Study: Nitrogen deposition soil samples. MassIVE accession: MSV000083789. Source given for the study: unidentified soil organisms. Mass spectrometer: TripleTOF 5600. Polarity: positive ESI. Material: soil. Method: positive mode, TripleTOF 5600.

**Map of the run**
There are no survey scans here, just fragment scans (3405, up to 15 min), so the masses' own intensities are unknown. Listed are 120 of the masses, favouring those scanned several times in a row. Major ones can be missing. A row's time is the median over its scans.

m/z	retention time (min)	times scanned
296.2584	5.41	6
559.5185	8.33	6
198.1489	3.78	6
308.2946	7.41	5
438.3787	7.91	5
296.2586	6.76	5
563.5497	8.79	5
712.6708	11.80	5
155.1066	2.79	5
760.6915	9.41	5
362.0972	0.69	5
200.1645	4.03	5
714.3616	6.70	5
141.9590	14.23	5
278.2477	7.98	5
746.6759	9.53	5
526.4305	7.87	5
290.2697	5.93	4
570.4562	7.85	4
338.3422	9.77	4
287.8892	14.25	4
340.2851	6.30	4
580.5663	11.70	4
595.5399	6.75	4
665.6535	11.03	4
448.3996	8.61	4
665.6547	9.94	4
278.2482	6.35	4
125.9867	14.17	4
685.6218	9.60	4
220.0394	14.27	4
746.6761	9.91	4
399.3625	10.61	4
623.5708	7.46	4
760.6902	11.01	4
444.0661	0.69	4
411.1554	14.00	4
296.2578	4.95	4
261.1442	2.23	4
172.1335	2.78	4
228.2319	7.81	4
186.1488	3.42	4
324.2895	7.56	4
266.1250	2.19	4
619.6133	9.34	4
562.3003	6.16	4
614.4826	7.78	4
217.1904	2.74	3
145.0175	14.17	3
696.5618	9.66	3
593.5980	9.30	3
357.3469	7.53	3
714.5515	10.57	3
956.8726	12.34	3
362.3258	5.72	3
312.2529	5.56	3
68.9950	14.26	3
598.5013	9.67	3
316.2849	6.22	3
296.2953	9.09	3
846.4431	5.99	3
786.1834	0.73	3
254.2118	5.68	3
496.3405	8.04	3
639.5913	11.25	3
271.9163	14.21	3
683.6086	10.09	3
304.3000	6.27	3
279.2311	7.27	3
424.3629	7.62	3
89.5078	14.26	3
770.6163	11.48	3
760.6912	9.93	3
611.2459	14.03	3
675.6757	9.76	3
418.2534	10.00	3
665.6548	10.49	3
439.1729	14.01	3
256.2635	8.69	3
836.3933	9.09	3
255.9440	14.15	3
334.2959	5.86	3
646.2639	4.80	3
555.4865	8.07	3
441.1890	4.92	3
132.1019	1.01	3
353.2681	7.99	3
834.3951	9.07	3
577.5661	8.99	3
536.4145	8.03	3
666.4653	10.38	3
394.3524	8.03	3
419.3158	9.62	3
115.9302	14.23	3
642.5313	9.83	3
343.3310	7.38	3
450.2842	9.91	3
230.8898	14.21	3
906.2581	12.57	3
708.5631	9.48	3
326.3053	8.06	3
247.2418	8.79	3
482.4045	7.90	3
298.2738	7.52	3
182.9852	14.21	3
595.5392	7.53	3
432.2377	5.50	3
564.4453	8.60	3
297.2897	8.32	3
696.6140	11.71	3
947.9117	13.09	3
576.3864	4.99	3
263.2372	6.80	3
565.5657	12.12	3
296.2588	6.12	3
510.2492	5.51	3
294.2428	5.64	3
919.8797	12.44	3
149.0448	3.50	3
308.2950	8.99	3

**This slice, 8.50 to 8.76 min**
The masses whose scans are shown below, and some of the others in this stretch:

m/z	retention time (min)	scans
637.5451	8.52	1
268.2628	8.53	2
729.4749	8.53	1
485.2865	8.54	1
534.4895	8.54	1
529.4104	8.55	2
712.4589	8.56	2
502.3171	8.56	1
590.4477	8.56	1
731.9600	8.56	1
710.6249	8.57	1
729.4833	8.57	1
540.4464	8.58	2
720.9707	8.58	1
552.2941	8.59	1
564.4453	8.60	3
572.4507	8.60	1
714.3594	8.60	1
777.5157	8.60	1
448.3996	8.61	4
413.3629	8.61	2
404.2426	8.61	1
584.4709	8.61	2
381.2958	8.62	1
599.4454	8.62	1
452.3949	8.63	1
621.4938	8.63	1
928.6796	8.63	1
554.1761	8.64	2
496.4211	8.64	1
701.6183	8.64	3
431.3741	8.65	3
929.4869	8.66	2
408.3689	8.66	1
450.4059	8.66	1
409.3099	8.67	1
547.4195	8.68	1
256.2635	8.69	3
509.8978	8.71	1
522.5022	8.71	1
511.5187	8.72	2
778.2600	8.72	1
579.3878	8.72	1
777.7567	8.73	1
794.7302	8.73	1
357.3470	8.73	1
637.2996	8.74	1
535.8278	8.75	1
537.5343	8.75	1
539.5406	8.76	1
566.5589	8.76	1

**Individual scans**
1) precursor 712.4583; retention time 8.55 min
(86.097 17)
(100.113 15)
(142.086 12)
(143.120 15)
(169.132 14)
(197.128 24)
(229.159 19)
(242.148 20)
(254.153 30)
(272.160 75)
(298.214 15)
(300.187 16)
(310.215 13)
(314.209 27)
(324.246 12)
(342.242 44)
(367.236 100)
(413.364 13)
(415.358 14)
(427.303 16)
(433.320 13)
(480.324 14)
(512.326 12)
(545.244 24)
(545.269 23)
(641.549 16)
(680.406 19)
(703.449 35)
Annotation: By mass alone: 100.113 C6H14N+, 86.097 C5H12N+. Often a marker: 86.097 (leucine or isoleucine immonium); isomers are possible.

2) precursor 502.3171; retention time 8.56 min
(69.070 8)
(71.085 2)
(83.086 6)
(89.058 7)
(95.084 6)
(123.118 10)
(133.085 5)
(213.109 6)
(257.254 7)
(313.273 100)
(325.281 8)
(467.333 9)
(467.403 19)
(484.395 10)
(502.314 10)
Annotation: By mass alone: 83.086 C6H11+, 69.070 C5H9+.

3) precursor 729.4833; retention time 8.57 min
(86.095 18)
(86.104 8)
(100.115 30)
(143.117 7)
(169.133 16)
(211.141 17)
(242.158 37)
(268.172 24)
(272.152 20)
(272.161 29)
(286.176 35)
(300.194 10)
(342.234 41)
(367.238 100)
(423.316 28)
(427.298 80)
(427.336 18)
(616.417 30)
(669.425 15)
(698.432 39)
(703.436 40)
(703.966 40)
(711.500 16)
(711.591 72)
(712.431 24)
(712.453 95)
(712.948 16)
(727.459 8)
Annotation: Losses from the precursor: NH3 to 712.453. By mass alone: 86.095 C5H12N+. Often a marker: 86.095 (leucine or isoleucine immonium); isomers are possible.

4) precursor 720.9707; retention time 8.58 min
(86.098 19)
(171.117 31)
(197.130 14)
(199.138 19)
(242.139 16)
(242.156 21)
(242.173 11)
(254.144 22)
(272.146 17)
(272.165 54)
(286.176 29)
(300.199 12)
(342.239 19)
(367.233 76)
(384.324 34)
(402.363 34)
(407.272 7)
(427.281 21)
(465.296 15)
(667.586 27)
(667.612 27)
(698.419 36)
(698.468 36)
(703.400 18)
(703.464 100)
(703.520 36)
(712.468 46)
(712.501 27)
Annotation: By mass alone: 171.117 C13H15+.

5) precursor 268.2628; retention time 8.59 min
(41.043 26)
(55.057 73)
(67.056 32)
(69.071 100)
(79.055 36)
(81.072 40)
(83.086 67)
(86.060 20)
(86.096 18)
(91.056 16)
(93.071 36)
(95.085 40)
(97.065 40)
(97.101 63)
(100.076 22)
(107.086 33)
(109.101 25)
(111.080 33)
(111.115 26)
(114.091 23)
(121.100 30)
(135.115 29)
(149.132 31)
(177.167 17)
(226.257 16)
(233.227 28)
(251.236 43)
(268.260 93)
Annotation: Losses from the precursor: NH3 to 251.236. By mass alone: 97.101 C7H13+, 86.096 C5H12N+, 86.060 C4H8NO+, 83.086 C6H11+. Often a marker: 86.096 (leucine or isoleucine immonium); isomers are possible.

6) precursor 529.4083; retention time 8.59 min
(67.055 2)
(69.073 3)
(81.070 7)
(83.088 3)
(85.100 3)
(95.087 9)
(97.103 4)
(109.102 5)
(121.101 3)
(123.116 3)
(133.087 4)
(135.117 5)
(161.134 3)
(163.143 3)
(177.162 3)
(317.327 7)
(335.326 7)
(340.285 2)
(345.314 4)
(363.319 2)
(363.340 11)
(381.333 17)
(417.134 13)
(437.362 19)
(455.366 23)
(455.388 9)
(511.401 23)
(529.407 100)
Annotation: Ion C30H57O7+, likely [M+H]+ of C30H56O7; structure open. A better scan would help confirm this. (p = 0.73).
Assigned peaks:
529.407: C30H57O7+ precursor
511.401: C30H55O6+ (loss of H2O)
437.362: C27H49O4+ (loss of C3H8O3)
381.333: C24H45O3+ (loss of C6H12O4)
135.117: C10H15+
123.116: C9H15+
121.101: C9H13+
109.102: C8H13+
95.087: C7H11+
85.100: C6H13+
81.070: C6H9+
67.055: C5H7+

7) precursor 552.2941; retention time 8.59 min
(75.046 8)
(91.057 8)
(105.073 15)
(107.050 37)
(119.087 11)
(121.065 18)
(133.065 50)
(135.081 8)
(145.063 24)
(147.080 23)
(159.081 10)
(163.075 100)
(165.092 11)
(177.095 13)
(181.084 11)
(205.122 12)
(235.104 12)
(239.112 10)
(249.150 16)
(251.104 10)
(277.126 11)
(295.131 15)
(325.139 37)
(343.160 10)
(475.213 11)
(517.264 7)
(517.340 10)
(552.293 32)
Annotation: Ion formula probably C32H42NO7+. (p = 0.80).
Assigned peaks:
552.293: C32H42NO7+ precursor
475.213: C29H31O6+
295.131: C19H19O3+
277.126: C12H21O7+
251.104: C17H15O2+
239.112: C9H19O7+
205.122: C13H17O2+
165.092: C10H13O2+
163.075: C10H11O2+
159.081: C11H11O+
147.080: C10H11O+
145.063: C10H9O+
135.081: C9H11O+
133.065: C9H9O+
121.065: C8H9O+
107.050: C7H7O+

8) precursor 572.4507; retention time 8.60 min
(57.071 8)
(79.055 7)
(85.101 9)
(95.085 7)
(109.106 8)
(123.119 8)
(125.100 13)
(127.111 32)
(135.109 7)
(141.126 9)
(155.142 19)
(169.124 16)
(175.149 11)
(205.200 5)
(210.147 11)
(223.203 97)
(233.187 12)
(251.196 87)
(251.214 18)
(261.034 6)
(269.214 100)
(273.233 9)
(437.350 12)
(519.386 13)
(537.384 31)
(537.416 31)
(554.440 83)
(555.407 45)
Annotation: Losses from the precursor: H2O to 554.440, H2O + NH3 to 537.416. By mass alone: 169.124 C10H17O2+, 85.101 C6H13+, 79.055 C6H7+, 57.071 C4H9+.

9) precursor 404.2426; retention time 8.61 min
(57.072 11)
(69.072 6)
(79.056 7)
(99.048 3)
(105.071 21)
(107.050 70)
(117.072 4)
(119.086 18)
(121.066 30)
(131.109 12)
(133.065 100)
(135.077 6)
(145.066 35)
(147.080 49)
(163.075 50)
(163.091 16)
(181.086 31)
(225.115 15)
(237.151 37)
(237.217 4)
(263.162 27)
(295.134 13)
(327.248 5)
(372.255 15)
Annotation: Ion C23H34NO5+, likely [M+H]+ of C23H33NO5; structure open. (p = 0.87).
Assigned peaks:
263.162: C16H23O3+ (loss of C7H11NO2)
181.086: C10H13O3+
163.075: C10H11O2+
147.080: C10H11O+
145.066: C10H9O+
133.065: C9H9O+
121.066: C8H9O+
119.086: C9H11+
107.050: C7H7O+
105.071: C8H9+

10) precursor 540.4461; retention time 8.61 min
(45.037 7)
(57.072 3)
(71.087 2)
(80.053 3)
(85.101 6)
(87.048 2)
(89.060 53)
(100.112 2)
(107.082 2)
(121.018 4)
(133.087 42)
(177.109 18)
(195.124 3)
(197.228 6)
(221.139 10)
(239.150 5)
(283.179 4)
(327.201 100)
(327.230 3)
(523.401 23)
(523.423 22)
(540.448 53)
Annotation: Tentatively CCCCCCCCCCCCCCOCCOCCOCCOCCOCCOCCOCCO or a related isomer (C28H58O8, [M+NH4]+). (p = 0.58).
Assigned peaks:
540.448: C28H62NO8+ precursor
523.423: C28H59O8+ (loss of NH3)
327.201: C14H31O8+
239.150: C10H23O6+
197.228: C14H29+
85.101: C6H13+

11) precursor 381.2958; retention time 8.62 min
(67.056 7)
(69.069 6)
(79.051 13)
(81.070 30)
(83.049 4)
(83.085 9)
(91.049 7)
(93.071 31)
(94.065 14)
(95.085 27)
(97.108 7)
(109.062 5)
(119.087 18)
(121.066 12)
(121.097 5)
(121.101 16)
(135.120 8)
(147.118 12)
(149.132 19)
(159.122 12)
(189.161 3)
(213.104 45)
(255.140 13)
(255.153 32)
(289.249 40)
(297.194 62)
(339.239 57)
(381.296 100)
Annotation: By mass alone: 121.101 C9H13+, 95.085 C7H11+, 93.071 C7H9+, 83.085 C6H11+, 81.070 C6H9+, 69.069 C5H9+, 67.056 C5H7+.

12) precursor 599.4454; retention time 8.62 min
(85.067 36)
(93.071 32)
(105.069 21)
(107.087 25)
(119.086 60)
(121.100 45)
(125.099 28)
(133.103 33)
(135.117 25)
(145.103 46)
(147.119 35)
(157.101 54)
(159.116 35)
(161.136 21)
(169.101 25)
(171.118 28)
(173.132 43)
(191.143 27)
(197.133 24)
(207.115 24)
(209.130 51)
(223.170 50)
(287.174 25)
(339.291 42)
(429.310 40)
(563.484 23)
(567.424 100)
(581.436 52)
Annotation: Losses from the precursor: H2O to 581.436. By mass alone: 157.101 C12H13+, 135.117 C10H15+, 119.086 C9H11+, 107.087 C8H11+.

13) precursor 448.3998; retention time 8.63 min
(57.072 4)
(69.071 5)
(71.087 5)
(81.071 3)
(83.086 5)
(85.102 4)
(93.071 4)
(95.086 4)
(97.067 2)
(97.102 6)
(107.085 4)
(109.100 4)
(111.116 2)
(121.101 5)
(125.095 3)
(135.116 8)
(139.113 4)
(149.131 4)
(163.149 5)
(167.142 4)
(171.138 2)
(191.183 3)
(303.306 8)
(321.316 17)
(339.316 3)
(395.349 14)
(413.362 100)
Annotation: A weak lead: MG 22:0;O, C25H50O5, [M+NH4]+. (p = 0.67).
Assigned peaks:
413.362: C25H49O4+ (loss of H2O + NH3)
395.349: C25H47O3+ (loss of 2 H2O + NH3)
321.316: C22H41O+
303.306: C22H39+
167.142: C11H19O+
163.149: C12H19+
149.131: C11H17+
135.116: C10H15+
121.101: C9H13+
107.085: C8H11+
97.102: C7H13+
95.086: C7H11+
85.102: C6H13+
83.086: C6H11+

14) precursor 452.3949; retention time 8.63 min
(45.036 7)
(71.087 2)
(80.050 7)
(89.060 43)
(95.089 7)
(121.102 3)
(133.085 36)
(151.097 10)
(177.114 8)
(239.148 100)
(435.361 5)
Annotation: [M+NH4]+ of C24H50O6; probably CCCCCCCCCCCCCCOCCOCCOCCOCCOCCO or a near isomer. (p = 0.73). Class: Organooxygen compounds.
Assigned peaks:
239.148: C10H23O6+
151.097: C6H15O4+

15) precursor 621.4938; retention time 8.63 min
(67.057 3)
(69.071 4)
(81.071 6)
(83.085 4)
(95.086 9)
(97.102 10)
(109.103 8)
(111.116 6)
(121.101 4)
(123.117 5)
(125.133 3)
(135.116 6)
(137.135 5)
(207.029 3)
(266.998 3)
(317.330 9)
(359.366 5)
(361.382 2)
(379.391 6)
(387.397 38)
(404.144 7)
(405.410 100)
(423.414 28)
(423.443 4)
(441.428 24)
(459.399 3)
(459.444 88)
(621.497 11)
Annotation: Ion formula C34H69O9+; adduct and structure open. Some main peaks are unassigned, so the spectrum may be mixed.

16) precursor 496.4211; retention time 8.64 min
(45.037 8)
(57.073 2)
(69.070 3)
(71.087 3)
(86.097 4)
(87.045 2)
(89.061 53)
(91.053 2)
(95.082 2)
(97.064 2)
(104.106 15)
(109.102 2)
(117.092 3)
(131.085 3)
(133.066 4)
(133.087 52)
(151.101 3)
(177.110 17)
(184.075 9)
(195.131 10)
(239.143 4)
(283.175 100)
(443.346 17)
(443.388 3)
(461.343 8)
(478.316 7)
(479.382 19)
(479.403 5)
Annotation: Ion formula C26H58NO7+; adduct and structure open. (p = 0.92).
Assigned peaks:
283.175: C12H27O7+
133.066: C9H9O+

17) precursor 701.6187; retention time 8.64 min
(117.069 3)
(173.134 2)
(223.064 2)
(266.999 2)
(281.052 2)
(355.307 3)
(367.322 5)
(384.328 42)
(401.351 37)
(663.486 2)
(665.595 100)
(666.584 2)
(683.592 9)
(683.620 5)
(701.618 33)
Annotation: Tentatively CCCCCCC(O)CCCCCCCCCCC(=O)NCc1cccc(CNC(=O)CCCCCCCCCCC(O)CCCCCC)c1 or a related isomer (C44H80N2O4, [M+H]+). (p = 0.53).
Assigned peaks:
701.618: C44H81N2O4+ precursor
665.595: C44H77N2O2+ (loss of 2 H2O)
401.351: C26H45N2O+
384.328: C26H42NO+
367.322: C23H43O3+

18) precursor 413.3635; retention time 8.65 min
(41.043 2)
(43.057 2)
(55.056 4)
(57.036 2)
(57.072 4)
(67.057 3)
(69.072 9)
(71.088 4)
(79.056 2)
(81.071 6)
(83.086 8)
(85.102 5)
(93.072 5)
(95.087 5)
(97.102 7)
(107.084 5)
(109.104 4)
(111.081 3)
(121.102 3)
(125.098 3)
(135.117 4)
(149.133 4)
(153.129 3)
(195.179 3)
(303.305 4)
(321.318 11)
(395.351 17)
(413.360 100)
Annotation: Comes out with scan 13, and the two masses fit one molecule, C25H50O5, as [M+NH4]+ there and [M+H-H2O]+ here. That would make the ion C25H49O4+.

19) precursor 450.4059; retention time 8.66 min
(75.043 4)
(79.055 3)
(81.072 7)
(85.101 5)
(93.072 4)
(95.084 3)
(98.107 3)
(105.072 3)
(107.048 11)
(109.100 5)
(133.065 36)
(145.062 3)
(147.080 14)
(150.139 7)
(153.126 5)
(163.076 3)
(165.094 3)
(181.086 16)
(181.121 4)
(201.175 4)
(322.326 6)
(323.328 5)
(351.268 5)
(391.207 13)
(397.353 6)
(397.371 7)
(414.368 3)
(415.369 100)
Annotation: Losses from the precursor: H2O + NH3 to 415.369. Formula candidates: C27H52N3O2+ 0.18.

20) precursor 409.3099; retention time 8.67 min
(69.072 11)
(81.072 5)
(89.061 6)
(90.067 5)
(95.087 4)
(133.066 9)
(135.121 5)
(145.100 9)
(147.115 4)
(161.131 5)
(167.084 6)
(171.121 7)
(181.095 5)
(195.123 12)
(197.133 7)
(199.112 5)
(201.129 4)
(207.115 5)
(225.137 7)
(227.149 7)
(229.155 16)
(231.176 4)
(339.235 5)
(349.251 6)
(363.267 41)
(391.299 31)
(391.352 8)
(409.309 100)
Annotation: Ion formula probably C28H41O2+. (p = 0.81).
Assigned peaks:
409.309: C28H41O2+ precursor
391.299: C28H39O+ (loss of H2O)
363.267: C26H35O+ (loss of C2H6O)
349.251: C25H33O+ (loss of C3H8O)
231.176: C16H23O+ (loss of C12H18O)
207.115: C16H15+
201.129: C14H17O+
199.112: C14H15O+
197.133: C15H17+
167.084: C13H11+
161.131: C12H17+
145.100: C11H13+
133.066: C9H9O+
95.087: C7H11+
Candidates for C28H40O2 [M+H]+, with the chance of each:
Ganodermaside B, CC(C)C(C)C=CC(C)C1CC(O)C2=C3C=CC4=CC(=O)CCC4(C)C3CCC21C, p=14%
CC(C)C(C)C=CC(C)C1CCC2=C3C=CC4=CC(=O)CCC4(C)C3(O)CCC21C, p=5%
23r-hydroxy-(20z,24r)-ergosta-4,6,8(14),20(22)-tetraen3-one, CC(=CC(O)C(C)C(C)C)C1CCC2=C3C=CC4=CC(=O)CCC4(C)C3CCC21C, p=4%
not listed, p=77%

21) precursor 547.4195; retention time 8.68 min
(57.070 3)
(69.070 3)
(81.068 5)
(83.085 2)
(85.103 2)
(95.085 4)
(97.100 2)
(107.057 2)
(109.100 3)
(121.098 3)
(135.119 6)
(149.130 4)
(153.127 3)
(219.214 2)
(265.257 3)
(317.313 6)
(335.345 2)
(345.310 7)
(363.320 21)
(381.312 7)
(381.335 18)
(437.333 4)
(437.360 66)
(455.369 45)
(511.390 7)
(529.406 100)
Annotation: Tentatively bis(2,3-dihydroxypropyl) tetracosanedioate, O=C(CCCCCCCCCCCCCCCCCCCCCCC(=O)OCC(O)CO)OCC(O)CO or a related isomer (C30H58O8, [M+H]+). (p = 0.51).
Assigned peaks:
529.406: C30H57O7+ (loss of H2O)
455.369: C27H51O5+ (loss of C3H8O3)
437.360: C27H49O4+
381.335: C24H45O3+ (loss of C6H14O5)
Candidates for C30H58O8 [M+H]+, with the chance of each:
bis(2,3-dihydroxypropyl) tetracosanedioate, O=C(CCCCCCCCCCCCCCCCCCCCCCC(=O)OCC(O)CO)OCC(O)CO, p=36%
not listed, p=64%

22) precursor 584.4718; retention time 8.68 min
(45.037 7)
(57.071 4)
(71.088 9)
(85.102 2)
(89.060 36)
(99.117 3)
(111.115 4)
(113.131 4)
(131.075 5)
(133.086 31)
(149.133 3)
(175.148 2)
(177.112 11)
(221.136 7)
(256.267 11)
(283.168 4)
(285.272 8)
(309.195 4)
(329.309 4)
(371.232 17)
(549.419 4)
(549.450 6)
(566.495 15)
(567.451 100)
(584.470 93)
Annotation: Tentatively CCCCCCCCCCCCCCOCCOCCOCCOCCOCCOCCOCCOCCO or a related isomer (C30H62O9, [M+NH4]+). (p = 0.51).
Assigned peaks:
584.470: C30H66NO9+ precursor
567.451: C30H63O9+ (loss of NH3)
177.112: C8H17O4+
133.086: C6H13O3+
89.060: C4H9O2+
Candidates for C30H62O9 [M+NH4]+, with the chance of each:
CCCCCCCCCCCCCCOCCOCCOCCOCCOCCOCCOCCOCCO, p=39%
not listed, p=61%

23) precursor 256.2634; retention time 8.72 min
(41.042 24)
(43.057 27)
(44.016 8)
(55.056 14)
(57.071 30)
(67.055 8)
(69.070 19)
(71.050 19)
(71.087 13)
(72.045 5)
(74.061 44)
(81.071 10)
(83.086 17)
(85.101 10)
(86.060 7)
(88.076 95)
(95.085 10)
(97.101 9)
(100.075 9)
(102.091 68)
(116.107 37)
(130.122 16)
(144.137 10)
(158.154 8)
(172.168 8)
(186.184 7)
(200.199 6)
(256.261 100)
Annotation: Formula candidates: C16H34NO+ 0.89. Top candidate: [M+H]+ of C16H33NO. Assuming C16H34NO+: assigned ions: 186.184 C11H24NO+, 172.168 C10H22NO+, 158.154 C9H20NO+, 130.122 C7H16NO+, 116.107 C6H14NO+, 102.091 C5H12NO+, 100.075 C5H10NO+, 97.101 C7H13+, 95.085 C7H11+, 88.076 C4H10NO+, 86.060 C4H8NO+, 85.101 C6H13+, 83.086 C6H11+, 81.071 C6H9+, 74.061 C3H8NO+, 72.045 C3H6NO+, 71.087 C5H11+, 71.050 C4H7O+, 69.070 C5H9+, 67.055 C5H7+, 57.071 C4H9+.

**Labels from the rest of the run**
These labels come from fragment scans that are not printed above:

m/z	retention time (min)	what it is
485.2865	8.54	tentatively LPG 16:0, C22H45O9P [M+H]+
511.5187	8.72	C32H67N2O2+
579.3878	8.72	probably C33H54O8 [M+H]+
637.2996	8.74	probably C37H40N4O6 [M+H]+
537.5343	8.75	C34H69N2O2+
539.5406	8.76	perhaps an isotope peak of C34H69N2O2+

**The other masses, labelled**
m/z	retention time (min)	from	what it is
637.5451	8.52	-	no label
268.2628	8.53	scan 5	no label
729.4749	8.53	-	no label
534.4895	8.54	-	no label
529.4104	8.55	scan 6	probably C30H56O7 [M+H]+
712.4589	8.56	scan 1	no label
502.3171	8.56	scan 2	no label
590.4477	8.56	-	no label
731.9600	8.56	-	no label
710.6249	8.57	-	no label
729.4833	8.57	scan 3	no label
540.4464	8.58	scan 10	tentatively CCCCCCCCCCCCCCOCCOCCOCCOCCOCCOCCOCCO or an isomer, C28H58O8 [M+NH4]+, usually a lab contaminant
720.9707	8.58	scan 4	no label
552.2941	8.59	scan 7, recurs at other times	tentatively C32H42NO7+ (perhaps background, or a peak's tail)
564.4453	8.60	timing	probably [M+NH4]+ of the molecule that gives 547.4195 (tentatively bis(2,3-dihydroxypropyl) tetracosanedioate or an isomer)
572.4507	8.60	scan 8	no label
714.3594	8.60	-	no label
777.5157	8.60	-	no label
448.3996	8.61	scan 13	tentatively MG 22:0;O, C25H50O5 [M+NH4]+
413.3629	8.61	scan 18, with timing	probably [M+H-H2O]+ of the molecule that gives 448.3996 (tentatively MG 22:0;O)
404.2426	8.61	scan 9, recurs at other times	probably C23H33NO5 [M+H]+ (perhaps background, or a peak's tail)
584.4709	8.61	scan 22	tentatively CCCCCCCCCCCCCCOCCOCCOCCOCCOCCOCCOCCOCCO or an isomer, C30H62O9 [M+NH4]+, usually a lab contaminant
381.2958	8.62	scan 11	no label
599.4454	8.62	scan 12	no label
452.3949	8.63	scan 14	likely CCCCCCCCCCCCCCOCCOCCOCCOCCOCCO or an isomer, C24H50O6 [M+NH4]+, usually a lab contaminant
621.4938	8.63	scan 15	probably C34H69O9+ (the spectrum may be mixed)
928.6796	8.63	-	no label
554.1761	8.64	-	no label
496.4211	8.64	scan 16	C26H58NO7+, in a PEG-type series, so probably a contaminant
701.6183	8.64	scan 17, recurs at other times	tentatively CCCCCCC(O)CCCCCCCCCCC(=O)NCc1cccc(CNC(=O)CCCCCCCCCCC(O)CCCCCC)c1 or an isomer, C44H80N2O4 [M+H]+, usually a lab contaminant (perhaps background, or a peak's tail)
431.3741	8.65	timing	probably [M+H]+ of the molecule that gives 448.3996 (tentatively MG 22:0;O)
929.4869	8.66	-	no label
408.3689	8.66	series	likely a PEG-type polymer or detergent, one of a series with steps of C2H4O
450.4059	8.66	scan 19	no label
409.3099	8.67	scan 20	tentatively C28H41O2+
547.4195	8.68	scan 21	tentatively bis(2,3-dihydroxypropyl) tetracosanedioate or an isomer, C30H58O8 [M+H]+
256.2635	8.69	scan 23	no label
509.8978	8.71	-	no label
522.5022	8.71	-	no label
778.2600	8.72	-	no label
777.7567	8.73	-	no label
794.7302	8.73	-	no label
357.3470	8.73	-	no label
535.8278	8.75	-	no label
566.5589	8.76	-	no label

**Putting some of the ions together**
- At 8.61 min, 3 masses probably come from one molecule, tentatively MG 22:0;O (C25H50O5): 448.3996 [M+NH4]+, 431.3741 [M+H]+ and 413.3629 [M+H-H2O]+.
- At 8.68 min, 2 masses probably come from one molecule, tentatively bis(2,3-dihydroxypropyl) tetracosanedioate or an isomer (C30H58O8): 547.4195 [M+H]+ and 564.4453 [M+NH4]+.